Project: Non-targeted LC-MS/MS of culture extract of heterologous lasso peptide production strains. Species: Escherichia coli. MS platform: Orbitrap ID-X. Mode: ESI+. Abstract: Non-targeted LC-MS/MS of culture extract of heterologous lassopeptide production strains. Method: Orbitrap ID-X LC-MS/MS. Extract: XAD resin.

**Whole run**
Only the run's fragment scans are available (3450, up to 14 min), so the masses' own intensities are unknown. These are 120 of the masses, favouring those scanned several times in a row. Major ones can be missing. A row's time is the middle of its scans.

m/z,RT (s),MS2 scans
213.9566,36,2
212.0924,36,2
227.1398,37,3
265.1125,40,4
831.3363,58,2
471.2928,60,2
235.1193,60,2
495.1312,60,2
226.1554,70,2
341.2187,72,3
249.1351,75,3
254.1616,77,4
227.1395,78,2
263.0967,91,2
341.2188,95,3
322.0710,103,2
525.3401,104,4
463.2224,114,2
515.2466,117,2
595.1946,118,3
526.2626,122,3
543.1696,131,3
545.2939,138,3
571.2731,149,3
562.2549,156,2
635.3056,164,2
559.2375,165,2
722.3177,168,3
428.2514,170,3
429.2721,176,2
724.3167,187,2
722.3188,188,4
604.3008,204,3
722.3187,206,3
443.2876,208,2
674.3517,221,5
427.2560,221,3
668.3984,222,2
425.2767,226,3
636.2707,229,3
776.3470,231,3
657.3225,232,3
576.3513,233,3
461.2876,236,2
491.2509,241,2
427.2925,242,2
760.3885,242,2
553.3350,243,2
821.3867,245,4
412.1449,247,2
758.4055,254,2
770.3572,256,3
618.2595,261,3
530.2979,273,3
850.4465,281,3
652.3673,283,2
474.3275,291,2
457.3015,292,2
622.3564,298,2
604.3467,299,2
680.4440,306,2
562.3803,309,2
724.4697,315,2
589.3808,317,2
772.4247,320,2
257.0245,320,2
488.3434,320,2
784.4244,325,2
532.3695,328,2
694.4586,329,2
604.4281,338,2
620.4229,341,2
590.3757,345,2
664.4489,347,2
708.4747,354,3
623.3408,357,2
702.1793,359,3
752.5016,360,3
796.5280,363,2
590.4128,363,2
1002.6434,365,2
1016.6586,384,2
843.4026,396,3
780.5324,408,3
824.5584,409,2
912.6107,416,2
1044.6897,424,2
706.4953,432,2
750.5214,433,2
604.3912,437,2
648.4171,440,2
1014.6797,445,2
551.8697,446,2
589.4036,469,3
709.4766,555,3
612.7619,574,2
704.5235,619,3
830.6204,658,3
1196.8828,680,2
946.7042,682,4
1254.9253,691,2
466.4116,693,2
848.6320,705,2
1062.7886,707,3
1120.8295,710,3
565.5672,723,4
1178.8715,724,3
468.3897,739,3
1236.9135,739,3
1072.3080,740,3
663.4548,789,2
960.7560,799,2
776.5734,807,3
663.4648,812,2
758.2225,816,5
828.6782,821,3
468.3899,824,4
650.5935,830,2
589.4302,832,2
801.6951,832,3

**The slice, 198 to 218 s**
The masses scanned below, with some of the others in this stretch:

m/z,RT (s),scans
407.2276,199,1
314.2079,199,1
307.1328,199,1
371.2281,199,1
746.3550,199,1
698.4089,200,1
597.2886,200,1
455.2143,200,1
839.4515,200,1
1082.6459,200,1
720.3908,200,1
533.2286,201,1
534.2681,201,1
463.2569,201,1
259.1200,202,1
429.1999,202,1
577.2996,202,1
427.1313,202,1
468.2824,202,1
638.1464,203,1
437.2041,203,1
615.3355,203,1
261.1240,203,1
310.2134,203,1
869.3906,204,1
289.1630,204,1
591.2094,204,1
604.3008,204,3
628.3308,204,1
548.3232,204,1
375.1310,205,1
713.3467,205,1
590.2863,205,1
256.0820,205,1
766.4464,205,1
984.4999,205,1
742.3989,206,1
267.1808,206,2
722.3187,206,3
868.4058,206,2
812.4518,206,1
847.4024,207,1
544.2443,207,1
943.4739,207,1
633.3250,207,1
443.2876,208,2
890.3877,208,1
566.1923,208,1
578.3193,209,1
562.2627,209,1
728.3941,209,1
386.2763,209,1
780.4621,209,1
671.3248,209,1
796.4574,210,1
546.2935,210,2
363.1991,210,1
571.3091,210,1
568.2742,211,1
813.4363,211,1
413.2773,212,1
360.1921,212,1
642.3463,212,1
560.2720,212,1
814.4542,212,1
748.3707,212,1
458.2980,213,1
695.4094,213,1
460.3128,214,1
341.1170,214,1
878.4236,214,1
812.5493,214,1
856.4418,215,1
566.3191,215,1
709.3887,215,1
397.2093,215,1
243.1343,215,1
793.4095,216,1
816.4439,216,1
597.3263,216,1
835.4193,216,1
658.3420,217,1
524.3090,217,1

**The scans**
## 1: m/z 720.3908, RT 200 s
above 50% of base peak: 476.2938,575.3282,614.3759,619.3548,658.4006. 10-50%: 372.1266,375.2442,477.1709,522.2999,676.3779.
Ion C32H55N7NaO10+, likely [M+Na]+ of C32H55N7O10; structure open. Likely class: Polypeptides. A better scan would help confirm this.

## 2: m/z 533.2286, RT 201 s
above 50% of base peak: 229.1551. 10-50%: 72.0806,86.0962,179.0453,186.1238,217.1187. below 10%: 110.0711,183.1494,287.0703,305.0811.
Small ions: 110.0711 C5H8N3+, 86.0962 C5H12N+, 72.0806 C4H10N+. Possible markers: 86.0962 (leucine or isoleucine immonium). Formula candidates: C22H37N4O9S+, score 0.12. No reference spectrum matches.

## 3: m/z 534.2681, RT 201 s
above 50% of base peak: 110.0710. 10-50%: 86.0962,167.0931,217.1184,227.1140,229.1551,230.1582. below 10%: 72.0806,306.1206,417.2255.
Ion C24H36N7O7+, likely [M+H]+ of C24H35N7O7; structure open. Likely class: Polypeptides. A better scan would help confirm this.

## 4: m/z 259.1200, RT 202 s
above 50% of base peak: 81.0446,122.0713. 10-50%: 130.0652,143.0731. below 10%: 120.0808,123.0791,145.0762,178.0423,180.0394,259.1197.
Ion C13H15N4O2+, likely [M+H]+ of C13H14N4O2; structure open.
Candidates for C13H14N4O2 [M+H]+, with the chance of each:
- Cc1ncc(CNc2ccc(C(=O)O)cc2)c(N)n1 (in silico), p=0.15
- something else, p=0.85

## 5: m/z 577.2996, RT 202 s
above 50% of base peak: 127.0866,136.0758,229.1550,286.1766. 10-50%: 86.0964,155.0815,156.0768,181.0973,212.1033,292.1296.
Assigned ions: 286.1766 C13H24N3O4+, 136.0758 C8H10NO+. Ion C27H41N6O8+, likely [M+H]+ of C27H40N6O8; structure open. Likely class: Polypeptides.

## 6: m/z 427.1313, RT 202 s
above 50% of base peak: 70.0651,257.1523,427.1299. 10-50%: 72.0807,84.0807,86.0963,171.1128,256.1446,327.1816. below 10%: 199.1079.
Small ions: 171.1128 C8H15N2O2+, 86.0963 C5H12N+, 84.0807 C5H10N+, 72.0807 C4H10N+, 70.0651 C4H8N+. Possible markers: 86.0963 (leucine or isoleucine immonium), 70.0651 (proline immonium). Formula: undetermined. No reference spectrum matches.

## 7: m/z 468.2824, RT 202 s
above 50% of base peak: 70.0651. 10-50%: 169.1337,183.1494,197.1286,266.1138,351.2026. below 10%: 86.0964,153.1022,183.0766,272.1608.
Peaks explained: 183.1494 C10H19N2O+, 70.0651 C4H8N+. Ion C22H38N5O6+, likely [M+H]+ of C22H37N5O6; structure open.

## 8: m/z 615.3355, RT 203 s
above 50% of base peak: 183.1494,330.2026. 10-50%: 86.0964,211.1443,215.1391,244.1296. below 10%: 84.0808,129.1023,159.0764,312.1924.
Assigned ions: 330.2026 C15H28N3O5+, 183.1494 C10H19N2O+. Ion C27H47N6O10+, likely [M+H]+ of C27H46N6O10; structure open.

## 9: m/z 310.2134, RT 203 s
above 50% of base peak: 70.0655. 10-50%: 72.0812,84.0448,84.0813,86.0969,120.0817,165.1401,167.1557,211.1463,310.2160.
Ion formula probably C16H28N3O3+. A better scan would help confirm this.

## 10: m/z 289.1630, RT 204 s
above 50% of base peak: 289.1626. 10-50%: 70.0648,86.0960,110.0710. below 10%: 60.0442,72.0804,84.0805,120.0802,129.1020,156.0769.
Small ions: 110.0710 C5H8N3+, 86.0960 C5H12N+, 84.0805 C5H10N+, 72.0804 C4H10N+, 70.0648 C4H8N+. Possible markers: 110.0710 (histidine immonium), 86.0960 (leucine or isoleucine immonium), 84.0805 (lysine or pipecolate immonium). Formula candidates: C10H21N6O4+, score 0.39. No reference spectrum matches.

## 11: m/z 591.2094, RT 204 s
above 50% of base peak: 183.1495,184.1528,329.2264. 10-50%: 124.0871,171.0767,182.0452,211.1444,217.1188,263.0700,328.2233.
Small ions: 171.0767 C7H11N2O3+, 124.0871 C6H10N3+. Formula: undetermined. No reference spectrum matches.

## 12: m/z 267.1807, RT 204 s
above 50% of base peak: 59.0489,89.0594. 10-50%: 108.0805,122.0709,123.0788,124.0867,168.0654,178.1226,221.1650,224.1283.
Assigned product ions: 89.0594 C4H9O2+, 59.0489 C3H7O+. Ion C12H27O6+, likely [M+H]+ of C12H26O6; structure open. Likely class: Organooxygen compounds.

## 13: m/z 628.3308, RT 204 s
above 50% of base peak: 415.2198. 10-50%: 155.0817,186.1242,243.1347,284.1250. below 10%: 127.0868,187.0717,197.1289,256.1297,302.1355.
Fragment formulas: 415.2198 C18H31N4O7+, 186.1242 C8H16N3O2+, 155.0817 C7H11N2O2+. Ion C27H46N7O10+, likely [M+H]+ of C27H45N7O10; structure open.
Candidates for C27H45N7O10 [M+H]+, with the chance of each:
- CCC(C)C(NC(=O)C(CCC(=O)O)NC(=O)CNC(=O)C1CCCN1C(=O)C(NC(=O)C(N)CC(N)=O)C(C)C)C(=O)O (in silico), p=0.08
- CC(C)CC(NC(=O)C(CCC(=O)O)NC(=O)CNC(=O)C1CCCN1C(=O)C(NC(=O)C(N)CC(N)=O)C(C)C)C(=O)O (in silico), p=0.03
- something else, p=0.89

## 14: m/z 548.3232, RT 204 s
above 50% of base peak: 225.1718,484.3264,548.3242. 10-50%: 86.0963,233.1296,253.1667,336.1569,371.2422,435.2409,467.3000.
Small ions: 86.0963 C5H12N+. Possible markers: 86.0963 (leucine or isoleucine immonium). Formula: undetermined. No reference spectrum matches.

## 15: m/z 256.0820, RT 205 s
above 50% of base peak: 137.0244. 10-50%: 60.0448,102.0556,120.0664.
Fragment formulas: 120.0664 C4H10NO3+, 102.0556 C4H8NO2+, 60.0448 C2H6NO+. Ion formula C11H14NO6+; adduct and structure open. Likely class: Benzene and substituted derivatives.

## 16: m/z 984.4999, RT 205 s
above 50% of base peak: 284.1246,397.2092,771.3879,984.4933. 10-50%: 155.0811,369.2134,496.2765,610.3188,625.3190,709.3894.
Formula: undetermined. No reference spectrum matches.

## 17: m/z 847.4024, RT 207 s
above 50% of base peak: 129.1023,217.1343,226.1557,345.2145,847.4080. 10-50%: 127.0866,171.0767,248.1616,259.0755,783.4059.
Small ions: 171.0767 C7H11N2O3+, 129.1023 C6H13N2O+, 127.0866 C6H11N2O+. Formula: undetermined. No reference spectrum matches.

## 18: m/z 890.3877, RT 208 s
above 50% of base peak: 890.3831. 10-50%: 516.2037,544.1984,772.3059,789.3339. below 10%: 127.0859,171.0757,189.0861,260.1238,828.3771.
Ion C37H57N9NaO15+, likely [M+Na]+ of C37H57N9O15; structure open. This ion alone may not settle the call.

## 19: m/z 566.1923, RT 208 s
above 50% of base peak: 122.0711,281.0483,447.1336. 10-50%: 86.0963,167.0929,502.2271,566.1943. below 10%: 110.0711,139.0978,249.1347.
Small ions: 167.0929 C7H11N4O+, 139.0978 C6H11N4+, 122.0711 C6H8N3+, 86.0963 C5H12N+. Possible markers: 86.0963 (leucine or isoleucine immonium). Formula candidates: C24H32N5O9S+, score 0.09. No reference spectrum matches.

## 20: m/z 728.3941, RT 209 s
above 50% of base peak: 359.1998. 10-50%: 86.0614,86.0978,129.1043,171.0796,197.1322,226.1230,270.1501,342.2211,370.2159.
Fragment formulas: 270.1501 C17H20NO2+, 226.1230 C15H16NO+, 197.1322 C15H17+. Ion C31H54N9O11+, likely [M+H]+ of C31H53N9O11; structure open.

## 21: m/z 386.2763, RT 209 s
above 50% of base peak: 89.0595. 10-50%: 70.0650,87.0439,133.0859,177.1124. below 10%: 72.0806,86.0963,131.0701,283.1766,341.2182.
Assigned product ions: 341.2182 C15H33O8+, 177.1124 C8H17O4+, 89.0595 C4H9O2+, 87.0439 C4H7O2+. Ion formula probably C17H40NO8+.
Candidates for C17H36O8 [M+NH4]+, with the chance of each:
- CC(C)OCCOCCOCCOCCOCCOCCOCCO, p=0.34
- something else, p=0.66

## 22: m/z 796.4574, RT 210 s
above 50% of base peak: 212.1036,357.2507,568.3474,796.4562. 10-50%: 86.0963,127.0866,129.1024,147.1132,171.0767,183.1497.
Small ions: 171.0767 C7H11N2O3+, 147.1132 C6H15N2O2+, 129.1024 C6H13N2O+, 127.0866 C6H11N2O+, 86.0963 C5H12N+. Possible markers: 86.0963 (leucine or isoleucine immonium). Formula: undetermined. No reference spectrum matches.

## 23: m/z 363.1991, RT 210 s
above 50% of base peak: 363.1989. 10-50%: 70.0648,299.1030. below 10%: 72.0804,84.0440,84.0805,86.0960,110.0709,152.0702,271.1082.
Small ions: 110.0709 C5H8N3+, 86.0960 C5H12N+, 84.0805 C5H10N+, 72.0804 C4H10N+, 70.0648 C4H8N+. Possible markers: 110.0709 (histidine immonium), 86.0960 (leucine or isoleucine immonium), 84.0805 (lysine or pipecolate immonium). Formula: undetermined. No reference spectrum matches.

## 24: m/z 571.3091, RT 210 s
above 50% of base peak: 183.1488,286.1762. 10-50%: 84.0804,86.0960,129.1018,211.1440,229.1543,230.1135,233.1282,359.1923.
Assigned product ions: 286.1762 C13H24N3O4+, 183.1488 C10H19N2O+. Ion formula probably C25H43N6O9+.

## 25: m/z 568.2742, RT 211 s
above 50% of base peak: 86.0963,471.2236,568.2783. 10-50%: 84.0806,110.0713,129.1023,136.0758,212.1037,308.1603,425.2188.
Small ions: 136.0758 C8H10NO+, 129.1023 C6H13N2O+, 110.0713 C5H8N3+, 86.0963 C5H12N+, 84.0806 C5H10N+. Possible markers: 136.0758 (tyrosine immonium), 110.0713 (histidine immonium), 86.0963 (leucine or isoleucine immonium). Formula: undetermined. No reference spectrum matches.

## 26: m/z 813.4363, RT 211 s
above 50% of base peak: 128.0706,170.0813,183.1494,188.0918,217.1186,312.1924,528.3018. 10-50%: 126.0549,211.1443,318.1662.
Ion C36H61N8O13+, likely [M+H]+ of C36H60N8O13; structure open. A better scan would help confirm this.

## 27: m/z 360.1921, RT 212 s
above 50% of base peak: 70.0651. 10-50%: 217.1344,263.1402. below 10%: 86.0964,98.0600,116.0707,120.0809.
Likely Pro-Pro-Phe, O=C(O)C(Cc1ccccc1)NC(=O)C1CCCN1C(=O)C1CCCN1 or a close isomer (C19H25N3O4, [M+H]+). Likely class: Polypeptides.

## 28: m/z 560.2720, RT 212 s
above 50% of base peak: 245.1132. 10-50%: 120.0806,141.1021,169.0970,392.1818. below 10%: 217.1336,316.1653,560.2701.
Peaks explained: 245.1132 C10H17N2O5+, 141.1021 C7H13N2O+, 120.0806 C8H10N+. Likely CC(N)C(=O)N1CCCC1C(=O)NC(Cc1ccccc1)C(=O)N1CCCC1C(=O)NC(CCC(=O)O)C(=O)O or a close isomer (C27H37N5O8, [M+H]+). Likely class: Polypeptides.

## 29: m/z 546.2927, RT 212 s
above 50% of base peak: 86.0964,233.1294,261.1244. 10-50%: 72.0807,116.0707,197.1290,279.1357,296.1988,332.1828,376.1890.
Assigned ions: 261.1244 C14H17N2O3+, 233.1294 C13H17N2O2+. Tentatively CC(N)C(=O)NC(C(=O)N1CCCC1C(=O)NC(Cc1ccc(O)cc1)C(=O)N1CCCC1C(=O)O)C(C)C or a related isomer (C27H39N5O7, [M+H]+). Likely class: Polypeptides.

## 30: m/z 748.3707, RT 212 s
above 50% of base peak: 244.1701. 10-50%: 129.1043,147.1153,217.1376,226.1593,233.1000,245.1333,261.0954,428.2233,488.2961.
Likely CSCCC(NC(=O)C(N)CCC(=O)O)C(=O)N1CCCC1C(=O)NC(Cc1ccccc1)C(=O)N1CCCC1C(=O)NC(CCCCN)C(=O)O or a close isomer (C35H53N7O9S, [M+H]+). Likely class: Polypeptides. A better scan would help confirm this.

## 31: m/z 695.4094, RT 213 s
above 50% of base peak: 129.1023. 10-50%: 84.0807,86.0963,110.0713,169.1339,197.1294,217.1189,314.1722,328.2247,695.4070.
Ion C32H55N8O9+, likely [M+H]+ of C32H54N8O9; structure open. A better scan would help confirm this.

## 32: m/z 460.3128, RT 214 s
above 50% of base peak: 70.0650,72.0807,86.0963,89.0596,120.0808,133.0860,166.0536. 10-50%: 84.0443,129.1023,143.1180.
Ion formula probably C21H42N5O6+. This spectrum alone may not be enough to confirm it.

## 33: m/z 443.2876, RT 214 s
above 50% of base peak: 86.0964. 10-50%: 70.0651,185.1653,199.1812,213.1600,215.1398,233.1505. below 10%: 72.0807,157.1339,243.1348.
Ion C21H39N4O6+, likely [M+H]+ of C21H38N4O6; structure open. Likely class: Polypeptides. A better scan would help confirm this.

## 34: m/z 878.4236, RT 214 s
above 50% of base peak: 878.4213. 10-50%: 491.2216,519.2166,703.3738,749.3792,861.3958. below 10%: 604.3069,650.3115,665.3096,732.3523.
Mass differences fit NH3 to 861.3958, C5H7NO3 to 749.3792. Ion C37H61N9NaO14+, likely [M+Na]+ of C37H61N9O14; structure open. Likely class: Carboxylic acids and derivatives. This ion alone may not settle the call.

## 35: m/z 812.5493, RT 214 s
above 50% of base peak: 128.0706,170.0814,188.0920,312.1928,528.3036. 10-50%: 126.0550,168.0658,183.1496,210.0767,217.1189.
Small ions: 170.0814 C8H12NO3+, 168.0658 C8H10NO3+, 128.0706 C6H10NO2+, 126.0550 C6H8NO2+. Formula: undetermined. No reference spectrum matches.

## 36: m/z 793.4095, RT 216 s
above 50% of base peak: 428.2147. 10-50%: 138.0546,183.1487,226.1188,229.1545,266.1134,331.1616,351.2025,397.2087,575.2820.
Ion formula probably C36H57N8O12+. A better scan would help confirm this.
Candidates for C18H28N4O6 [2M+H]+, with the chance of each:
- CCC(C)C(NC(=O)C1CCCN1C(=O)CNC(=O)C1CCC(=O)N1)C(=O)O (in silico), p=0.16
- CC(C)CC(NC(=O)C1CCCN1C(=O)CNC(=O)C1CCC(=O)N1)C(=O)O (in silico), p=0.03
- something else, p=0.81

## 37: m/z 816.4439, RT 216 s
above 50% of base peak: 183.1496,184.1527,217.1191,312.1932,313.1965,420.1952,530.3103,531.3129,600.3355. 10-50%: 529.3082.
Formula: undetermined. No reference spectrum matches.

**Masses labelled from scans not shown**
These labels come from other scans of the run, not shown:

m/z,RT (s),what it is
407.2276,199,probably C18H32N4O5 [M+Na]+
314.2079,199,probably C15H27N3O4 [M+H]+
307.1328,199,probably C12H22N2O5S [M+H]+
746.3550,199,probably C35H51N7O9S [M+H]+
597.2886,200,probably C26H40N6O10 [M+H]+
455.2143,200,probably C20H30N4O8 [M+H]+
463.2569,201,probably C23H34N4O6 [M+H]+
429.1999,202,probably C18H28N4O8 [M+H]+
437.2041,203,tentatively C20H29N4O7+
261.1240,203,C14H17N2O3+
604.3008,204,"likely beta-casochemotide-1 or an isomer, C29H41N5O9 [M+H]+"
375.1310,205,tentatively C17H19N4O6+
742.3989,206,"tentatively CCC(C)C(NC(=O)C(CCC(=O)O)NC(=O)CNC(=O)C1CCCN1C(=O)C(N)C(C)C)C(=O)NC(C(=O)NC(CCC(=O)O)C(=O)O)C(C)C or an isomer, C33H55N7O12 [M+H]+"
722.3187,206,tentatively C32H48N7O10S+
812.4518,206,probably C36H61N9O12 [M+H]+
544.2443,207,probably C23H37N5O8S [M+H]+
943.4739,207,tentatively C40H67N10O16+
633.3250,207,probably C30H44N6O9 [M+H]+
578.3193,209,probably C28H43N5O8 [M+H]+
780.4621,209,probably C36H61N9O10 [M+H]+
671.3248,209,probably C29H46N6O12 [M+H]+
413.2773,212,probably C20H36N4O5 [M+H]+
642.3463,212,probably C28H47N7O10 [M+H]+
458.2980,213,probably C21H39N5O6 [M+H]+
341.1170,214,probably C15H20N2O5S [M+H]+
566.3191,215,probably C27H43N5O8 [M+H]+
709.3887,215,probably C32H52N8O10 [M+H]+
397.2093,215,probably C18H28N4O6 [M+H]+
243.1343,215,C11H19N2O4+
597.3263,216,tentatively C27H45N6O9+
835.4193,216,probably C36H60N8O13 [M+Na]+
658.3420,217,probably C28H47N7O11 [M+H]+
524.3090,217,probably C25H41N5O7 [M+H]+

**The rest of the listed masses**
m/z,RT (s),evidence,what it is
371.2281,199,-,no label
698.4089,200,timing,probably [M+H]+ of the molecule that gives 720.3908 (C32H55N7O10)
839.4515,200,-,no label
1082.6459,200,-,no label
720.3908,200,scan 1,probably C32H55N7O10 [M+Na]+
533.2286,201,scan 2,no label
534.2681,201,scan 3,probably C24H35N7O7 [M+H]+
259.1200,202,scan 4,probably C13H14N4O2 [M+H]+
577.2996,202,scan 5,probably C27H40N6O8 [M+H]+
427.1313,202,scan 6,no label
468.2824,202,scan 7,probably C22H37N5O6 [M+H]+
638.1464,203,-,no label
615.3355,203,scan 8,probably C27H46N6O10 [M+H]+
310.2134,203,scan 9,tentatively C16H28N3O3+
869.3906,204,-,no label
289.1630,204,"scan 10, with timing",probably [M+Na]+ of the molecule that gives 267.1808 (C12H26O6)
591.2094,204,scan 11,no label
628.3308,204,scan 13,probably C27H45N7O10 [M+H]+
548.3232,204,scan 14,no label
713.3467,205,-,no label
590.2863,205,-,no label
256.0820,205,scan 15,C11H14NO6+
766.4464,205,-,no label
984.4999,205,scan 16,no label
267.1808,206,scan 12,probably C12H26O6 [M+H]+
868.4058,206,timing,probably [M+H]+ of the molecule that gives 890.3877 (C37H57N9O15)
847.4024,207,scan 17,no label
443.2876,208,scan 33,probably C21H38N4O6 [M+H]+
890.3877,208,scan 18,probably C37H57N9O15 [M+Na]+
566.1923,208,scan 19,no label
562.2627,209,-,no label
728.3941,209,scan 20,probably C31H53N9O11 [M+H]+
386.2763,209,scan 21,tentatively C17H40NO8+
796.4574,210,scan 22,no label
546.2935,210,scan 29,"tentatively CC(N)C(=O)NC(C(=O)N1CCCC1C(=O)NC(Cc1ccc(O)cc1)C(=O)N1CCCC1C(=O)O)C(C)C or an isomer, C27H39N5O7 [M+H]+"
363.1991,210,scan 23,no label
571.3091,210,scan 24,tentatively C25H43N6O9+
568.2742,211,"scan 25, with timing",probably [M+Na]+ of the molecule that gives 546.2935 (C27H39N5O7)
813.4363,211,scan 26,probably C36H60N8O13 [M+H]+
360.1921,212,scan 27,"likely Pro-Pro-Phe or an isomer, C19H25N3O4 [M+H]+"
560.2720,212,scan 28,"likely CC(N)C(=O)N1CCCC1C(=O)NC(Cc1ccccc1)C(=O)N1CCCC1C(=O)NC(CCC(=O)O)C(=O)O or an isomer, C27H37N5O8 [M+H]+"
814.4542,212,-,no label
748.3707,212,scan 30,"likely CSCCC(NC(=O)C(N)CCC(=O)O)C(=O)N1CCCC1C(=O)NC(Cc1ccccc1)C(=O)N1CCCC1C(=O)NC(CCCCN)C(=O)O or an isomer, C35H53N7O9S [M+H]+"
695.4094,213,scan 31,probably C32H54N8O9 [M+H]+
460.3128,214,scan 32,tentatively C21H42N5O6+
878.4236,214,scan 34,probably C37H61N9O14 [M+Na]+
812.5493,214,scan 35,no label
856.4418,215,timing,probably [M+H]+ of the molecule that gives 878.4236 (C37H61N9O14)
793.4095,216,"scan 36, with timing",probably [2M+H]+ of the molecule that gives 397.2093 (C18H28N4O6)
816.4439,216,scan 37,no label

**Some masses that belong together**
- At 200 s, 2 masses probably come from one molecule, C32H55N7O10: 720.3908 [M+Na]+ and 698.4089 [M+H]+.
- At 206 s, 2 masses probably come from one molecule, C12H26O6: 267.1808 [M+H]+ and 289.1630 [M+Na]+.
- At 208 s, 2 masses probably come from one molecule, C37H57N9O15: 890.3877 [M+Na]+ and 868.4058 [M+H]+.
- At 210 s, 2 masses probably come from one molecule, tentatively CC(N)C(=O)NC(C(=O)N1CCCC1C(=O)NC(Cc1ccc(O)cc1)C(=O)N1CCCC1C(=O)O)C(C)C or an isomer (C27H39N5O7): 546.2935 [M+H]+ and 568.2742 [M+Na]+.
- At 214 s, 2 masses probably come from one molecule, C37H61N9O14: 878.4236 [M+Na]+ and 856.4418 [M+H]+.
- At 215 s, 2 masses probably come from one molecule, C18H28N4O6: 397.2093 [M+H]+ and 793.4095 [2M+H]+.